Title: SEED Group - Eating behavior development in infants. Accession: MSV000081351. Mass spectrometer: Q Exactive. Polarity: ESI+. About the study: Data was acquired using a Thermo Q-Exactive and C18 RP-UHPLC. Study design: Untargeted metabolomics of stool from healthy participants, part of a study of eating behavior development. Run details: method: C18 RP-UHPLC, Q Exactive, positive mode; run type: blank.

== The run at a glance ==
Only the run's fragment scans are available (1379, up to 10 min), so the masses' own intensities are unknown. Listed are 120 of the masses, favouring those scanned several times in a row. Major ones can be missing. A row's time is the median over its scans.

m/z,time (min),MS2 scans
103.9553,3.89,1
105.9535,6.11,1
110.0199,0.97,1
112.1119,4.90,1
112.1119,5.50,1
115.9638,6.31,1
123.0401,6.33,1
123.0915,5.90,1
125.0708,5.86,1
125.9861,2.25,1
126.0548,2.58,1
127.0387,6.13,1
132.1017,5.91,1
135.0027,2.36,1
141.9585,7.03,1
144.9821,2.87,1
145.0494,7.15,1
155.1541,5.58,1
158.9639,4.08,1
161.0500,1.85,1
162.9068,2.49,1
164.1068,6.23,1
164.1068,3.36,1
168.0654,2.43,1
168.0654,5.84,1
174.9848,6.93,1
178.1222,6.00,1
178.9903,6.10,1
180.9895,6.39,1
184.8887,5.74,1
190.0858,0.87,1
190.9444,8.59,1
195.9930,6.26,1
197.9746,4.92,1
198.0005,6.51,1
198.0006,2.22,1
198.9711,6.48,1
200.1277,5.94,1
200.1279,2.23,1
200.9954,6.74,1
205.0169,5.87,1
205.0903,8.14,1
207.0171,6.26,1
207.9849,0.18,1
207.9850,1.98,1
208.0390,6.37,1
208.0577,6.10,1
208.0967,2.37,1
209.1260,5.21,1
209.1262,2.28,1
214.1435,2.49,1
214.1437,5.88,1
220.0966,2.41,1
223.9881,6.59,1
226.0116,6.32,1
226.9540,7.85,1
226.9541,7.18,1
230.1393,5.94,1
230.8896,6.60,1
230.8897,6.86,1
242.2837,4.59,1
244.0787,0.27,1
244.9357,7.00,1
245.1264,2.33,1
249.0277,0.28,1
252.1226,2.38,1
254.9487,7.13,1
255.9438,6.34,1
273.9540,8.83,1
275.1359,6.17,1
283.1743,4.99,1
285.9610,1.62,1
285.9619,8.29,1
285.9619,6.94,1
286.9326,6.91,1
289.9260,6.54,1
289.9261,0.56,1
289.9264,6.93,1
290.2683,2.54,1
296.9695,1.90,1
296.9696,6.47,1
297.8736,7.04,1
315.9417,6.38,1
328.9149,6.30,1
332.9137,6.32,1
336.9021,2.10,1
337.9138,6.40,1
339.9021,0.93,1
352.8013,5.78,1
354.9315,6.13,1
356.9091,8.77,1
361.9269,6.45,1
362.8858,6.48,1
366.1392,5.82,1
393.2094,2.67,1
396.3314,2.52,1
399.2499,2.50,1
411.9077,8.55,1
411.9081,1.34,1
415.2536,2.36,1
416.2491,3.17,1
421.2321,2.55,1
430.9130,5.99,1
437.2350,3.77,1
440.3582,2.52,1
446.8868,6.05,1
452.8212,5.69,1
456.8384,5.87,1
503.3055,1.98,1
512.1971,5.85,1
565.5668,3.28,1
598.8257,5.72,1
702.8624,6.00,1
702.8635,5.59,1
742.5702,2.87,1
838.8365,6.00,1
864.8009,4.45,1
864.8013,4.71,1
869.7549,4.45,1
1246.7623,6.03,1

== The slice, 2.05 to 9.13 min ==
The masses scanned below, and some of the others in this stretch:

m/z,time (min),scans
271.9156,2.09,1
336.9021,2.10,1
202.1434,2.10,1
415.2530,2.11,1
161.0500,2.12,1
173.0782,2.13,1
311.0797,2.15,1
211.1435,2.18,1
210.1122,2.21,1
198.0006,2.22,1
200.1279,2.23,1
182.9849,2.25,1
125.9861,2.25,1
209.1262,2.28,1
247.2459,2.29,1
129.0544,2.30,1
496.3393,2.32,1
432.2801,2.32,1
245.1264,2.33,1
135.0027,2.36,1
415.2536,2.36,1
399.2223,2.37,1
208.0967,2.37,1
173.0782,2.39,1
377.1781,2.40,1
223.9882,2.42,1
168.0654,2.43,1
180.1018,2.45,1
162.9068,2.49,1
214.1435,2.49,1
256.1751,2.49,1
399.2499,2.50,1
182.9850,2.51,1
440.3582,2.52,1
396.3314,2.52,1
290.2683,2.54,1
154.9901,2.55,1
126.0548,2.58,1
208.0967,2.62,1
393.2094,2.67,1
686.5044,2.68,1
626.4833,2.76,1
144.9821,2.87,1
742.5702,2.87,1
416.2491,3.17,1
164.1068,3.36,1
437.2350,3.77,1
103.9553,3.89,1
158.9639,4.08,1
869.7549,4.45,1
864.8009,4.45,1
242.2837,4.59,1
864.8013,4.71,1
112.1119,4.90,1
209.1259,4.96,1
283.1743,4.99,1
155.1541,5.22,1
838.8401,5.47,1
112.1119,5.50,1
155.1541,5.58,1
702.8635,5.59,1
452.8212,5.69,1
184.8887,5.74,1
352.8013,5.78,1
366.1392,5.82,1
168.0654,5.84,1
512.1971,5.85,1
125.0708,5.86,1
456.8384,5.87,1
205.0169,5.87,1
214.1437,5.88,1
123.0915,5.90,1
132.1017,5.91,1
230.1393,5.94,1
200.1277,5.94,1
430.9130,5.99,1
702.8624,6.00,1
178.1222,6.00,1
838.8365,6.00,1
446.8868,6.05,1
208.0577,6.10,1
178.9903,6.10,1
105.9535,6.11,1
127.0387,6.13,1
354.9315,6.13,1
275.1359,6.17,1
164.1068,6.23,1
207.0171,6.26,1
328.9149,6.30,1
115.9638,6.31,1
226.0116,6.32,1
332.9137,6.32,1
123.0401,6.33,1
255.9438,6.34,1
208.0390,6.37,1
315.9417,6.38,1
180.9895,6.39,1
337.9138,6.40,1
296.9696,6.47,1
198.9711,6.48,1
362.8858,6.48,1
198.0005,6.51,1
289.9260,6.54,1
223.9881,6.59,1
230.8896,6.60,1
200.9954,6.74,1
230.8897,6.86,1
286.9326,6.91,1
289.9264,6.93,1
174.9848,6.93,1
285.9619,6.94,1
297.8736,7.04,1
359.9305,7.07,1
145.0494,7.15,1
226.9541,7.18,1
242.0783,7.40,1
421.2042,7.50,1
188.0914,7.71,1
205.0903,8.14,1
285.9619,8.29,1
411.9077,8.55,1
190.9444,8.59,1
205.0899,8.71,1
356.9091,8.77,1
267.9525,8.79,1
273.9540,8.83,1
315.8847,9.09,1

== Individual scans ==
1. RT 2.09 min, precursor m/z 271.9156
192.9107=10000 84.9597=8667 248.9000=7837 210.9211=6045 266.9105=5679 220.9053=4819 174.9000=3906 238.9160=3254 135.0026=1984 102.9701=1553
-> Reads as inorganic or metal-containing ion.

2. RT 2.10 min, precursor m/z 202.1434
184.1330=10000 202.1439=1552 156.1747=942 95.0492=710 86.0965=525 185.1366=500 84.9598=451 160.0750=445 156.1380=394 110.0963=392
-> Tentative composition C10H20NO3+.
Peaks:
- 86.0965 C5H12N+
- 95.0492 C6H7O+
- 184.1330 C10H18NO2+ loss of H2O
- 202.1439 C10H20NO3+ (precursor)

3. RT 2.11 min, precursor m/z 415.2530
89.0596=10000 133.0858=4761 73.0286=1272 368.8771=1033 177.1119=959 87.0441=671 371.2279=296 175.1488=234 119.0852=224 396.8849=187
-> [M+H]+ of C18H38O10; probably Nonaethylene glycol, OCCOCCOCCOCCOCCOCCOCCOCCOCCO or a near isomer. Likely class: Organooxygen compounds.
Chance of each structure for C18H38O10 [M+H]+:
- 0.43 Nonaethylene glycol, OCCOCCOCCOCCOCCOCCOCCOCCOCCO
- 0.57 not listed
Peaks:
- 73.0286 C3H5O2+
- 87.0441 C4H7O2+
- 89.0596 C4H9O2+
- 133.0858 C6H13O3+
- 177.1119 C8H17O4+

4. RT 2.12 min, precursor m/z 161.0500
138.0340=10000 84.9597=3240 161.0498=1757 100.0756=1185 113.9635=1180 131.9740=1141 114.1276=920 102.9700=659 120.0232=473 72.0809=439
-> Low-mass fragments fit 100.0756 C5H10NO+.

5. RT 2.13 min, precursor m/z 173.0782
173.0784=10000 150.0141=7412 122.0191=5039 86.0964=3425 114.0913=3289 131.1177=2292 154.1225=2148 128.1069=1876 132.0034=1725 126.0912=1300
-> No confident match or formula.

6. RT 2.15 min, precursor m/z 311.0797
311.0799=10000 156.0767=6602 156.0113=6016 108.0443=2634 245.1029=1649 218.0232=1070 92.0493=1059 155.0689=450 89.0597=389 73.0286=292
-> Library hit: Sulfadimethoxine; C12H14N4O4S; [M+H]+; c1cc(N)ccc1S(=O)(=O)Nc1cc(OC)nc(OC)n1.
Peaks:
- 92.0493 C6H6N+ (*c1ccc(N)cc1)
- 108.0443 C6H6NO+
- 156.0113 C6H6NO2S+ (*S(=O)(=O)c1ccc(N)cc1)
- 156.0767 C6H10N3O2+ (*Nc1cc(OC)nc(OC)n1)
- 218.0232 C6H8N3O4S+ (*S(=O)(=O)Nc1cc(OC)nc(OC)n1)
- 245.1029 C12H13N4O2+ loss of H2O2S
- 311.0799 C12H15N4O4S+ (precursor)

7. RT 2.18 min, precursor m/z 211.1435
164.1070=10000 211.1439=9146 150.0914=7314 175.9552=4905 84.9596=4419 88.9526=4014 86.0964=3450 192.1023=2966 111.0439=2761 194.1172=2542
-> Ion C11H19N2O2+, likely [M+NH4]+ of C11H15NO2; structure open.
Peaks:
- 86.0964 C5H12N+
- 111.0439 C6H7O2+
- 150.0914 C9H12NO+ loss of C2H7NO
- 164.1070 C10H14NO+ loss of CH5NO
- 194.1172 C11H16NO2+ loss of NH3
- 211.1439 C11H19N2O2+ (precursor)

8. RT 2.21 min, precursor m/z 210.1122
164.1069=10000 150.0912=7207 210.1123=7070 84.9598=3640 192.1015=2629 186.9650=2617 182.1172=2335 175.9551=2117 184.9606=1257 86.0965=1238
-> Composition C11H16NO3+; not identified further.
Peaks:
- 86.0965 C5H12N+
- 150.0912 C9H12NO+ loss of C2H4O2
- 164.1069 C10H14NO+ loss of CH2O2
- 182.1172 C10H16NO2+ loss of CO
- 192.1015 C11H14NO2+ loss of H2O
- 210.1123 C11H16NO3+ (precursor)

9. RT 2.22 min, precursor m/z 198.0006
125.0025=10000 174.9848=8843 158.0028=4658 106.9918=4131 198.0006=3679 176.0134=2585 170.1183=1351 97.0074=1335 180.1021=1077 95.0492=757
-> No annotation.

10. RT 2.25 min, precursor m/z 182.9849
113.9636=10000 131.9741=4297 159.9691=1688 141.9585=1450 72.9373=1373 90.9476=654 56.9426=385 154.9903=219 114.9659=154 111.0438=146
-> Reads as inorganic or metal-containing ion.

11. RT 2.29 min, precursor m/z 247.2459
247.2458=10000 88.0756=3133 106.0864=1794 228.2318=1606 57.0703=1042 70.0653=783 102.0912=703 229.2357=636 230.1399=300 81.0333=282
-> No confident match or formula.

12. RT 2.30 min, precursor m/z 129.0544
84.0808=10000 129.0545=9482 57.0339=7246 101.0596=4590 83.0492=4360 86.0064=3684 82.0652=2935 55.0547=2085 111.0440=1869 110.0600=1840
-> Losses from the precursor: H2O to 111.0440, CO to 101.0596, CH2O2 to 83.0492, C2H2O3 to 55.0547. Low-mass fragments fit 111.0440 C6H7O2+, 101.0596 C5H9O2+, 83.0492 C5H7O+, 57.0339 C3H5O+, 55.0547 C4H7+.

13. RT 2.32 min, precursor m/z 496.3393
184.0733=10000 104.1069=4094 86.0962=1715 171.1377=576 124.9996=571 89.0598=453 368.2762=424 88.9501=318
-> LPC 16:0, C24H50NO7P, [M+H]+; lysophosphatidylcholine by its class-specific fragments. The spectrum gives chain length, not branching or attachment site.
Peaks:
- 86.0962 C5H12N+
- 104.1069 C5H14NO+
- 124.9996 C2H6O4P+
- 171.1377 C10H19O2+
- 184.0733 C5H15NO4P+

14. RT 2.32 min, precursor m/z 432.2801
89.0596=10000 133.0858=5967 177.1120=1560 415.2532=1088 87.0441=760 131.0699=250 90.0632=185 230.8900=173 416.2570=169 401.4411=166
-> Likely Nonaethylene glycol, OCCOCCOCCOCCOCCOCCOCCOCCOCCO (C18H38O10, [M+NH4]+).
Chance of each structure for C18H38O10 [M+NH4]+:
- 0.88 Nonaethylene glycol, OCCOCCOCCOCCOCCOCCOCCOCCOCCO
- 0.12 not listed
Peaks:
- 87.0441 C4H7O2+
- 89.0596 C4H9O2+ (*CCOCCO)
- 133.0858 C6H13O3+ (*CCOCCOCCO)
- 177.1120 C8H17O4+ (*CCOCCOCCOCCO)
- 415.2532 C18H39O10+ loss of NH3

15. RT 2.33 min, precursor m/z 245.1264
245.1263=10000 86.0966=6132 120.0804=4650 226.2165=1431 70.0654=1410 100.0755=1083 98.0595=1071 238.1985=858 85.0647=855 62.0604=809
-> Low-mass fragments fit 120.0804 C8H10N+, 100.0755 C5H10NO+, 86.0966 C5H12N+, 85.0647 C5H9O+, 70.0654 C4H8N+, 62.0604 C2H8NO+.

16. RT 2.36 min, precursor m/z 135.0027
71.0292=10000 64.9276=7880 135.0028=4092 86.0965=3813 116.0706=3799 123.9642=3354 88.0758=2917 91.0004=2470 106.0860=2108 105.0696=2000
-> Unknown.

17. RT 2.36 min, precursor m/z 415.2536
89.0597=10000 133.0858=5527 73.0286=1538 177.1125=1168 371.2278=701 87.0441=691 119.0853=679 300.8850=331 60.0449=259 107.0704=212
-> Tentative: Nonaethylene glycol (C18H38O10, [M+H]+), OCCOCCOCCOCCOCCOCCOCCOCCOCCO, or a close isomer.
Peaks:
- 87.0441 C4H7O2+
- 89.0597 C4H9O2+
- 107.0704 C4H11O3+
- 133.0858 C6H13O3+
- 177.1125 C8H17O4+
- 371.2278 C16H35O9+ loss of C2H4O

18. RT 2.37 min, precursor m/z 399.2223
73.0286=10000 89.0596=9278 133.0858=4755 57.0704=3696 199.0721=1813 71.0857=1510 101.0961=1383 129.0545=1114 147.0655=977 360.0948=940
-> Tentative composition C17H35O10+.
Chance of each structure for C17H34O10 [M+H]+:
- 0.36 O=C(O)CCOCCOCCOCCOCCOCCOCCOCCO
- 0.64 not listed
Peaks:
- 57.0704 C4H9+
- 71.0857 C5H11+
- 73.0286 C3H5O2+
- 89.0596 C4H9O2+
- 101.0961 C6H13O+
- 129.0545 C6H9O3+
- 133.0858 C6H13O3+
- 147.0655 C6H11O4+

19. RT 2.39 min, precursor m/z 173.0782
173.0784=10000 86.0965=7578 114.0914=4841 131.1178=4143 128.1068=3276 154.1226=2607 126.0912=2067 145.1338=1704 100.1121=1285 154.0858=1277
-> Not annotated.

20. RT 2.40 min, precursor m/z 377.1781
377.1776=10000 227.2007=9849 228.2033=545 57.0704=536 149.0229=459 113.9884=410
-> Ion C15H30NaO9+, likely [M+Na]+ of C15H30O9; structure open. This scan alone may not settle the call.
Chance of each structure for C15H30O9 [M+Na]+:
- 0.11 O=C(O)CCOCCOCCOCCOCCOCCOCCO
- 0.89 not listed
Peaks:
- 57.0704 C4H9+
- 149.0229 C8H5O3+
- 377.1776 C15H30NaO9+ (precursor)

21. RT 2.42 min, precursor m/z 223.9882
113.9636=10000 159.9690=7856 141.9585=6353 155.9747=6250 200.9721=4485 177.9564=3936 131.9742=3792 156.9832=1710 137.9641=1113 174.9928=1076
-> Reads as inorganic or metal-containing ion.

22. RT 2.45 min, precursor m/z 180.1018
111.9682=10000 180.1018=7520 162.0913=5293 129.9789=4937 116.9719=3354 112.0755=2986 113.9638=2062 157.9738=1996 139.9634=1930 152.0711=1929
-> Ion C10H14NO2+, likely [M+H]+ of C10H13NO2; structure open.

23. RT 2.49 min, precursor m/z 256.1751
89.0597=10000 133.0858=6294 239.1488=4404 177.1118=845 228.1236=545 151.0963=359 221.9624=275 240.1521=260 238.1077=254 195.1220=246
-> [M+NH4]+ of C10H22O6; probably pentaethylene glycol, OCCOCCOCCOCCOCCO or a near isomer.
Chance of each structure for C10H22O6 [M+NH4]+:
- 0.45 pentaethylene glycol, OCCOCCOCCOCCOCCO
- 0.55 not listed
Peaks:
- 89.0597 C4H9O2+
- 133.0858 C6H13O3+
- 177.1118 C8H17O4+
- 239.1488 C10H23O6+ loss of NH3

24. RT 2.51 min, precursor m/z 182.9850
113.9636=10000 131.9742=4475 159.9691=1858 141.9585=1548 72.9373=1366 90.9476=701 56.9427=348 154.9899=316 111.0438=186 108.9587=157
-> Reads as inorganic or metal-containing ion.

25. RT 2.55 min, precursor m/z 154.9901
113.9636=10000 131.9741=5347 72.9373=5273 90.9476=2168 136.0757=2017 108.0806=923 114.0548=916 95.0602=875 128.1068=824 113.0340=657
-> Reads as inorganic or metal-containing ion.

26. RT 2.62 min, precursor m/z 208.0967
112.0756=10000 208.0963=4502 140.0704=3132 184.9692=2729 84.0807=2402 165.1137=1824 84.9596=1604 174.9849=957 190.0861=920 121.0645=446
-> Tentatively 1-[2-(furan-2-yl)-2-oxoethyl]piperidin-2-one, O=C(CN1CCCCC1=O)c1ccco1 (C11H13NO3, [M+H]+).
Chance of each structure for C11H13NO3 [M+H]+:
- 0.52 1-[2-(furan-2-yl)-2-oxoethyl]piperidin-2-one, O=C(CN1CCCCC1=O)c1ccco1
- 0.48 not listed
Peaks:
- 84.0807 C5H10N+
- 112.0756 C6H10NO+ loss of C5H4O2
- 121.0645 C8H9O+ loss of C3H5NO2
- 140.0704 C7H10NO2+ loss of C4H4O
- 190.0861 C11H12NO2+ loss of H2O
- 208.0963 C11H14NO3+ (precursor)

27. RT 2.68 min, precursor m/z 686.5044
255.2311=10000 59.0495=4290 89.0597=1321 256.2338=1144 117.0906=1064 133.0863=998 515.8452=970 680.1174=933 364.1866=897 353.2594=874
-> Tentatively CCCCCCCCCCCCCC(=O)OCCOCCOCCOCCOCCOCCOCCOCCOCCOCCO or a related isomer (C34H68O12, [M+NH4]+). Likely class: Fatty Acyls. This scan alone may not settle the call.
Peaks:
- 59.0495 C3H7O+
- 89.0597 C4H9O2+
- 117.0906 C6H13O2+
- 133.0863 C6H13O3+
- 255.2311 C16H31O2+

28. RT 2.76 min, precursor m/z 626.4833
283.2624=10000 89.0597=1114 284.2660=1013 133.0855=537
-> [M+NH4]+ of C32H64O10; probably CCCCCCCCCCCCCCCC(=O)OCCOCCOCCOCCOCCOCCOCCOCCO or a near isomer.
Peaks:
- 89.0597 C4H9O2+
- 133.0855 C6H13O3+
- 283.2624 C18H35O2+

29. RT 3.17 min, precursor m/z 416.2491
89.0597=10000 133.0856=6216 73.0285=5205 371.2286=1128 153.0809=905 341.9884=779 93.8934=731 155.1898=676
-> Ion C17H38NO10+, likely [M+NH4]+ of C17H34O10; structure open.
Chance of each structure for C17H34O10 [M+NH4]+:
- 0.21 O=COCCOCCOCCOCCOCCOCCOCCOCCO (in silico)
- 0.79 not listed
Peaks:
- 73.0285 C3H5O2+
- 89.0597 C4H9O2+
- 133.0856 C6H13O3+
- 371.2286 C16H35O9+ loss of CH3NO

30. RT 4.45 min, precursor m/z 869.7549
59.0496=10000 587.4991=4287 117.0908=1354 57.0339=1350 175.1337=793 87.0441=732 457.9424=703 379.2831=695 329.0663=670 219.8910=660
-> Tentative composition C54H102NaO6+.
Peaks:
- 57.0339 C3H5O+
- 59.0496 C3H7O+
- 87.0441 C4H7O2+
- 117.0908 C6H13O2+
- 175.1337 C9H19O3+
- 587.4991 C36H68NaO4+

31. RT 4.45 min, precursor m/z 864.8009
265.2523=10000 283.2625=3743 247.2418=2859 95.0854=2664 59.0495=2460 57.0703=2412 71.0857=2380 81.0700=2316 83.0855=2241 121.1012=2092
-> Tentative composition C54H106NO6+.
Peaks:
- 57.0703 C4H9+
- 59.0495 C3H7O+
- 71.0857 C5H11+
- 81.0700 C6H9+
- 83.0855 C6H11+
- 95.0854 C7H11+
- 121.1012 C9H13+
- 247.2418 C18H31+
- 265.2523 C18H33O+
- 283.2625 C18H35O2+

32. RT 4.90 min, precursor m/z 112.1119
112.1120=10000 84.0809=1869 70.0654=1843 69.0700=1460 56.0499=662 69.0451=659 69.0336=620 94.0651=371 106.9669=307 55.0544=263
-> Composition C7H14N+; not identified further.
Peaks:
- 55.0544 C4H7+ loss of C3H7N
- 56.0499 C3H6N+ loss of C4H8
- 69.0700 C5H9+ loss of C2H5N
- 70.0654 C4H8N+ loss of C3H6
- 84.0809 C5H10N+ loss of C2H4
- 112.1120 C7H14N+ (precursor)

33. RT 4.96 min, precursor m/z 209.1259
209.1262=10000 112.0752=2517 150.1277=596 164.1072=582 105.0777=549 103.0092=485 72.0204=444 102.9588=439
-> Best structure, with high confidence: N-(5-acetamidopentyl)acetamide, CC(=O)NCCCCCNC(C)=O (C9H18N2O2, [M+Na]+). Likely class: Carboxylic acids and derivatives. This ion alone may not settle the call.
Peaks:
- 112.0752 C6H10NO+ loss of C3H8NNaO
- 209.1262 C9H18N2NaO2+ (precursor)

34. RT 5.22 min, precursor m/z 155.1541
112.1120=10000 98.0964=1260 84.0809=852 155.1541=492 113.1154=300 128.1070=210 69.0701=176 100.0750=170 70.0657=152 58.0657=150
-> Ion C9H19N2+, likely [M+H]+ of C9H18N2; structure open.
Peaks:
- 84.0809 C5H10N+ loss of C4H9N
- 98.0964 C6H12N+ loss of C3H7N
- 112.1120 C7H14N+ loss of C2H5N
- 155.1541 C9H19N2+ (precursor)

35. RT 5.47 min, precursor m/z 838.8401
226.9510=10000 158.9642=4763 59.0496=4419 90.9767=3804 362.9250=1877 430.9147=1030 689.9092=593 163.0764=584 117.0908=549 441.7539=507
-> Low-mass fragments fit 117.0908 C6H13O2+, 59.0496 C3H7O+.

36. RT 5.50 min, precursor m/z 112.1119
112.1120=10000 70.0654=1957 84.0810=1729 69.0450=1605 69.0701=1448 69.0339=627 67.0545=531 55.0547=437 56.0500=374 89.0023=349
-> Composition C7H14N+; not identified further.
Peaks:
- 55.0547 C4H7+ loss of C3H7N
- 56.0500 C3H6N+ loss of C4H8
- 67.0545 C5H7+ loss of C2H7N
- 69.0701 C5H9+ loss of C2H5N
- 70.0654 C4H8N+ loss of C3H6
- 84.0810 C5H10N+ loss of C2H4
- 112.1120 C7H14N+ (precursor)

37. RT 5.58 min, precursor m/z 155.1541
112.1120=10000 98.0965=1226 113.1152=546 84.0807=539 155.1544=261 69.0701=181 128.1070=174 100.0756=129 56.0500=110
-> Ion C9H19N2+, likely [M+H]+ of C9H18N2; structure open.
Peaks:
- 84.0807 C5H10N+ loss of C4H9N
- 98.0965 C6H12N+ loss of C3H7N
- 112.1120 C7H14N+ loss of C2H5N
- 155.1544 C9H19N2+ (precursor)

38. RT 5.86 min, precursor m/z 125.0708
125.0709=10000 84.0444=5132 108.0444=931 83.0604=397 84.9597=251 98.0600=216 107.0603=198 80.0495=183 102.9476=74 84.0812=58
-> Composition C6H9N2O+; not identified further.
Peaks:
- 83.0604 C4H7N2+ loss of C2H2O
- 84.0444 C4H6NO+ loss of C2H3N
- 98.0600 C5H8NO+ loss of HCN
- 108.0444 C6H6NO+ loss of NH3
- 125.0709 C6H9N2O+ (precursor)

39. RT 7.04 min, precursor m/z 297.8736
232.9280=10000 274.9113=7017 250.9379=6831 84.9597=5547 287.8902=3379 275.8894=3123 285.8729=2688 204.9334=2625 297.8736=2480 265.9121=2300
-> Reads as inorganic or metal-containing ion.

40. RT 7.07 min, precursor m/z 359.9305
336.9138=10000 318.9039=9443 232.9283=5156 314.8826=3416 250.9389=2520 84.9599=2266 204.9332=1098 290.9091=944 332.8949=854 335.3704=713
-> Reads as inorganic or metal-containing ion.

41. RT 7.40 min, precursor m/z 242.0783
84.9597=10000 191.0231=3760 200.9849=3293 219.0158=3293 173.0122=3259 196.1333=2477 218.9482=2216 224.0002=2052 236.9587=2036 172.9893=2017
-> No annotation.

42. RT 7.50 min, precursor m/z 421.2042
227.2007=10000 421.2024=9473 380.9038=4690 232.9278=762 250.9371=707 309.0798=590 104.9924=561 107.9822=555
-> Ion C17H34NaO10+, likely [M+Na]+ of C17H34O10; structure open. This ion alone may not settle the call.
Peaks:
- 227.2007 C14H27O2+
- 309.0798 C9H18NaO10+
- 421.2024 C17H34NaO10+ (precursor)

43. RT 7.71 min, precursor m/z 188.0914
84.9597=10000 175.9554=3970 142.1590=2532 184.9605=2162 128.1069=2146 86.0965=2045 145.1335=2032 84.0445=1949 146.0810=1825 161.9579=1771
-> Tentative composition C8H14NO4+. The call may need more than this one scan. Much of the strong signal is not assigned to this ion.

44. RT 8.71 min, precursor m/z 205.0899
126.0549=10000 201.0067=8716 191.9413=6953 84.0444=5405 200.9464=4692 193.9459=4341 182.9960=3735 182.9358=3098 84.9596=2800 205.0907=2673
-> Composition C8H14NO5+; not identified further. The selected precursor is its M+1 isotope peak.

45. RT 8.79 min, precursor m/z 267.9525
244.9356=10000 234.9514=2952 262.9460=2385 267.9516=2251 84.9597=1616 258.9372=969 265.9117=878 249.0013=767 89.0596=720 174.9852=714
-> Reads as inorganic or metal-containing ion.

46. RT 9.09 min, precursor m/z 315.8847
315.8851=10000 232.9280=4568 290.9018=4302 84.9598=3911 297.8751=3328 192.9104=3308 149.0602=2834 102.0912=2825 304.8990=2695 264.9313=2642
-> Reads as inorganic or metal-containing ion.

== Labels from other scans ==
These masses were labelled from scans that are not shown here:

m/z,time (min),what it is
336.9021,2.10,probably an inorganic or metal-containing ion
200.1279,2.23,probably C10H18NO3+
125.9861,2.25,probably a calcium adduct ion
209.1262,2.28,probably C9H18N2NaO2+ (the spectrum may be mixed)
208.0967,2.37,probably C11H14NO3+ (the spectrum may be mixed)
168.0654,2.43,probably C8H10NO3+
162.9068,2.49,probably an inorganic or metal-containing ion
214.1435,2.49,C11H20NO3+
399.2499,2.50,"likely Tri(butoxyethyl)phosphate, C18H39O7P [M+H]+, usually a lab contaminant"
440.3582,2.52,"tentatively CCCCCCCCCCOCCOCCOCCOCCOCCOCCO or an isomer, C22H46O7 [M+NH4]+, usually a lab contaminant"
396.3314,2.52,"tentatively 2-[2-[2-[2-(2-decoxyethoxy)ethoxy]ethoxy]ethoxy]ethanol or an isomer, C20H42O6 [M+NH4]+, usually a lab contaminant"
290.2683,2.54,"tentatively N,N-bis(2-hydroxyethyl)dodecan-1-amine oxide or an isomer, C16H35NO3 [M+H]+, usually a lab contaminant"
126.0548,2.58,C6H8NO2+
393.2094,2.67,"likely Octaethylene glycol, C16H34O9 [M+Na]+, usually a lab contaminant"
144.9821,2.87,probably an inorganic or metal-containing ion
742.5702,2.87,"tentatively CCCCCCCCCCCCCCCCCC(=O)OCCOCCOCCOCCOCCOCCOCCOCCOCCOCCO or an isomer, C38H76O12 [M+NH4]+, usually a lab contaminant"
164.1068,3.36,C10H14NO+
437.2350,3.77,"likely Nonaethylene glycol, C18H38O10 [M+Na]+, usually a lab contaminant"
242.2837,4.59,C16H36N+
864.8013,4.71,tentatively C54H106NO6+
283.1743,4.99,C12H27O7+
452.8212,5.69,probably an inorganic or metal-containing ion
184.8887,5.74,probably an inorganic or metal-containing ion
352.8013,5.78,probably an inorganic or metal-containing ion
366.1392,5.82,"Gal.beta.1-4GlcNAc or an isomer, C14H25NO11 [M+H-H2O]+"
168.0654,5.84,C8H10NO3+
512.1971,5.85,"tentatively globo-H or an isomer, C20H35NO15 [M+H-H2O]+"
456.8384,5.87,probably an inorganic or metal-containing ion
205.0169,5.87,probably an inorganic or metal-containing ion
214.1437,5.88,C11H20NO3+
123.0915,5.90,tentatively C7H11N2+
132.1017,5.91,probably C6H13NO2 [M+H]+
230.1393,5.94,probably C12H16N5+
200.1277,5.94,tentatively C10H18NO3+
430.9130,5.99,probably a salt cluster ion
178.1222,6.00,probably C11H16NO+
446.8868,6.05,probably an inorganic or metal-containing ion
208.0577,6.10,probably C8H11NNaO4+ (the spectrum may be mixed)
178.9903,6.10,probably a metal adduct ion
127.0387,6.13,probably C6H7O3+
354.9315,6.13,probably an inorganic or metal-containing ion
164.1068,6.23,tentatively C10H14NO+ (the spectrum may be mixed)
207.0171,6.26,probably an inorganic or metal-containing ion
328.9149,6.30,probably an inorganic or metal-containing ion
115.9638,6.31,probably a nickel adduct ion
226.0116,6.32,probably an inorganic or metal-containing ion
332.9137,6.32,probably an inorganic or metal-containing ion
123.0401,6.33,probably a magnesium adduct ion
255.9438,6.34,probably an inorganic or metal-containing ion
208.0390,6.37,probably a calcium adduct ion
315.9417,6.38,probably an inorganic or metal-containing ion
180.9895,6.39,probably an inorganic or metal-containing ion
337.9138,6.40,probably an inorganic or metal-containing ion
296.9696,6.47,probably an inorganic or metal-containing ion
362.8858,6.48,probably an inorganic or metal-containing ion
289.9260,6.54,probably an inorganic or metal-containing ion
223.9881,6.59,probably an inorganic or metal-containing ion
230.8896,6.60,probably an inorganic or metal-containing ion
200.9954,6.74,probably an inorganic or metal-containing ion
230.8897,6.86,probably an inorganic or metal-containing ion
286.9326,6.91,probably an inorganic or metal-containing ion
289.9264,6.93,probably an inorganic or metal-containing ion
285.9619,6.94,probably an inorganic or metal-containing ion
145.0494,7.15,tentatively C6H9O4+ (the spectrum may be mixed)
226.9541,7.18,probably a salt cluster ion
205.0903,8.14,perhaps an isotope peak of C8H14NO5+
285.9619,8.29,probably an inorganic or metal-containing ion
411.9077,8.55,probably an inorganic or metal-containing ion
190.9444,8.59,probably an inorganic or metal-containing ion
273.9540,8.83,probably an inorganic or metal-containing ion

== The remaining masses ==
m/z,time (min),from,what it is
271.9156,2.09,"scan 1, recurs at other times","probably an inorganic or metal-containing ion (perhaps background, or a peak's tail)"
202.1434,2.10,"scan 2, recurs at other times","tentatively C10H20NO3+ (perhaps background, or a peak's tail)"
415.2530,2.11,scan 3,"likely Nonaethylene glycol or an isomer, C18H38O10 [M+H]+, usually a lab contaminant"
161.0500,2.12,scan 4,unlabelled
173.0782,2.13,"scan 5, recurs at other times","unlabelled (perhaps background, or a peak's tail)"
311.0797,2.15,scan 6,"putatively Sulfadimethoxine, C12H14N4O4S [M+H]+, often an added standard"
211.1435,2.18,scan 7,probably C11H15NO2 [M+NH4]+
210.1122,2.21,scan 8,C11H16NO3+
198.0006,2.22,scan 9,unlabelled
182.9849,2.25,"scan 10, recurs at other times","probably an inorganic or metal-containing ion (perhaps background, or a peak's tail)"
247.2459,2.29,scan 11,unlabelled
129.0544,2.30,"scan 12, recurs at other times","unlabelled (perhaps background, or a peak's tail)"
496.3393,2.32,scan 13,"LPC 16:0, C24H50NO7P [M+H]+"
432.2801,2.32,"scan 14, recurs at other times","likely Nonaethylene glycol, C18H38O10 [M+NH4]+, usually a lab contaminant (perhaps background, or a peak's tail)"
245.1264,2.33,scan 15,unlabelled
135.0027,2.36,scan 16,unlabelled
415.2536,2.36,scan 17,"tentatively Nonaethylene glycol or an isomer, C18H38O10 [M+H]+, usually a lab contaminant"
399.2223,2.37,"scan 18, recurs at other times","tentatively C17H35O10+ (perhaps background, or a peak's tail)"
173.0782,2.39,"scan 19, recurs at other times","unlabelled (perhaps background, or a peak's tail)"
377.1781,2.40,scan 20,probably C15H30O9 [M+Na]+
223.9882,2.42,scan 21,probably an inorganic or metal-containing ion
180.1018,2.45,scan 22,probably C10H13NO2 [M+H]+
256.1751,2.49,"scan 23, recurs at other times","likely pentaethylene glycol or an isomer, C10H22O6 [M+NH4]+, usually a lab contaminant (perhaps background, or a peak's tail)"
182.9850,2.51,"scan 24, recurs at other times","probably an inorganic or metal-containing ion (perhaps background, or a peak's tail)"
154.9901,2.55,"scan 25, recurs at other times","probably an inorganic or metal-containing ion (perhaps background, or a peak's tail)"
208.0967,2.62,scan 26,"tentatively 1-[2-(furan-2-yl)-2-oxoethyl]piperidin-2-one, C11H13NO3 [M+H]+"
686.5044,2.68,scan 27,"tentatively CCCCCCCCCCCCCC(=O)OCCOCCOCCOCCOCCOCCOCCOCCOCCOCCO or an isomer, C34H68O12 [M+NH4]+, usually a lab contaminant"
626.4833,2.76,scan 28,"likely CCCCCCCCCCCCCCCC(=O)OCCOCCOCCOCCOCCOCCOCCOCCO or an isomer, C32H64O10 [M+NH4]+, usually a lab contaminant"
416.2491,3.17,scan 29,probably C17H34O10 [M+NH4]+
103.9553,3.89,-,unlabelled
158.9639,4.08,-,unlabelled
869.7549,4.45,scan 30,tentatively C54H102NaO6+
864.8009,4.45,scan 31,tentatively C54H106NO6+
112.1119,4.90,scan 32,C7H14N+
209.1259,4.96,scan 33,"likely N-(5-acetamidopentyl)acetamide, C9H18N2O2 [M+Na]+"
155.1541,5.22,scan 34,probably C9H18N2 [M+H]+
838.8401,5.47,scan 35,unlabelled
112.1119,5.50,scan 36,C7H14N+
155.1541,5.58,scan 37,probably C9H18N2 [M+H]+
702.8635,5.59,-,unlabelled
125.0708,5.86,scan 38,C6H9N2O+
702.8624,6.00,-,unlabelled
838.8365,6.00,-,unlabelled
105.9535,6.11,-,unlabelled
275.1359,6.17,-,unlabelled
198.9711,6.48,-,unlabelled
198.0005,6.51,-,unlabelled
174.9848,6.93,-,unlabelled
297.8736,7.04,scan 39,probably an inorganic or metal-containing ion
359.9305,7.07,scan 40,probably an inorganic or metal-containing ion
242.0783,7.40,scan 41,unlabelled
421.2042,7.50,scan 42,probably C17H34O10 [M+Na]+
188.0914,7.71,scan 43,tentatively C8H14NO4+ (the spectrum may be mixed)
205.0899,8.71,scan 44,perhaps an isotope peak of C8H14NO5+
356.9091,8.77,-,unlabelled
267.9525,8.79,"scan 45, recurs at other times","probably an inorganic or metal-containing ion (perhaps background, or a peak's tail)"
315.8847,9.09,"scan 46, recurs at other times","probably an inorganic or metal-containing ion (perhaps background, or a peak's tail)"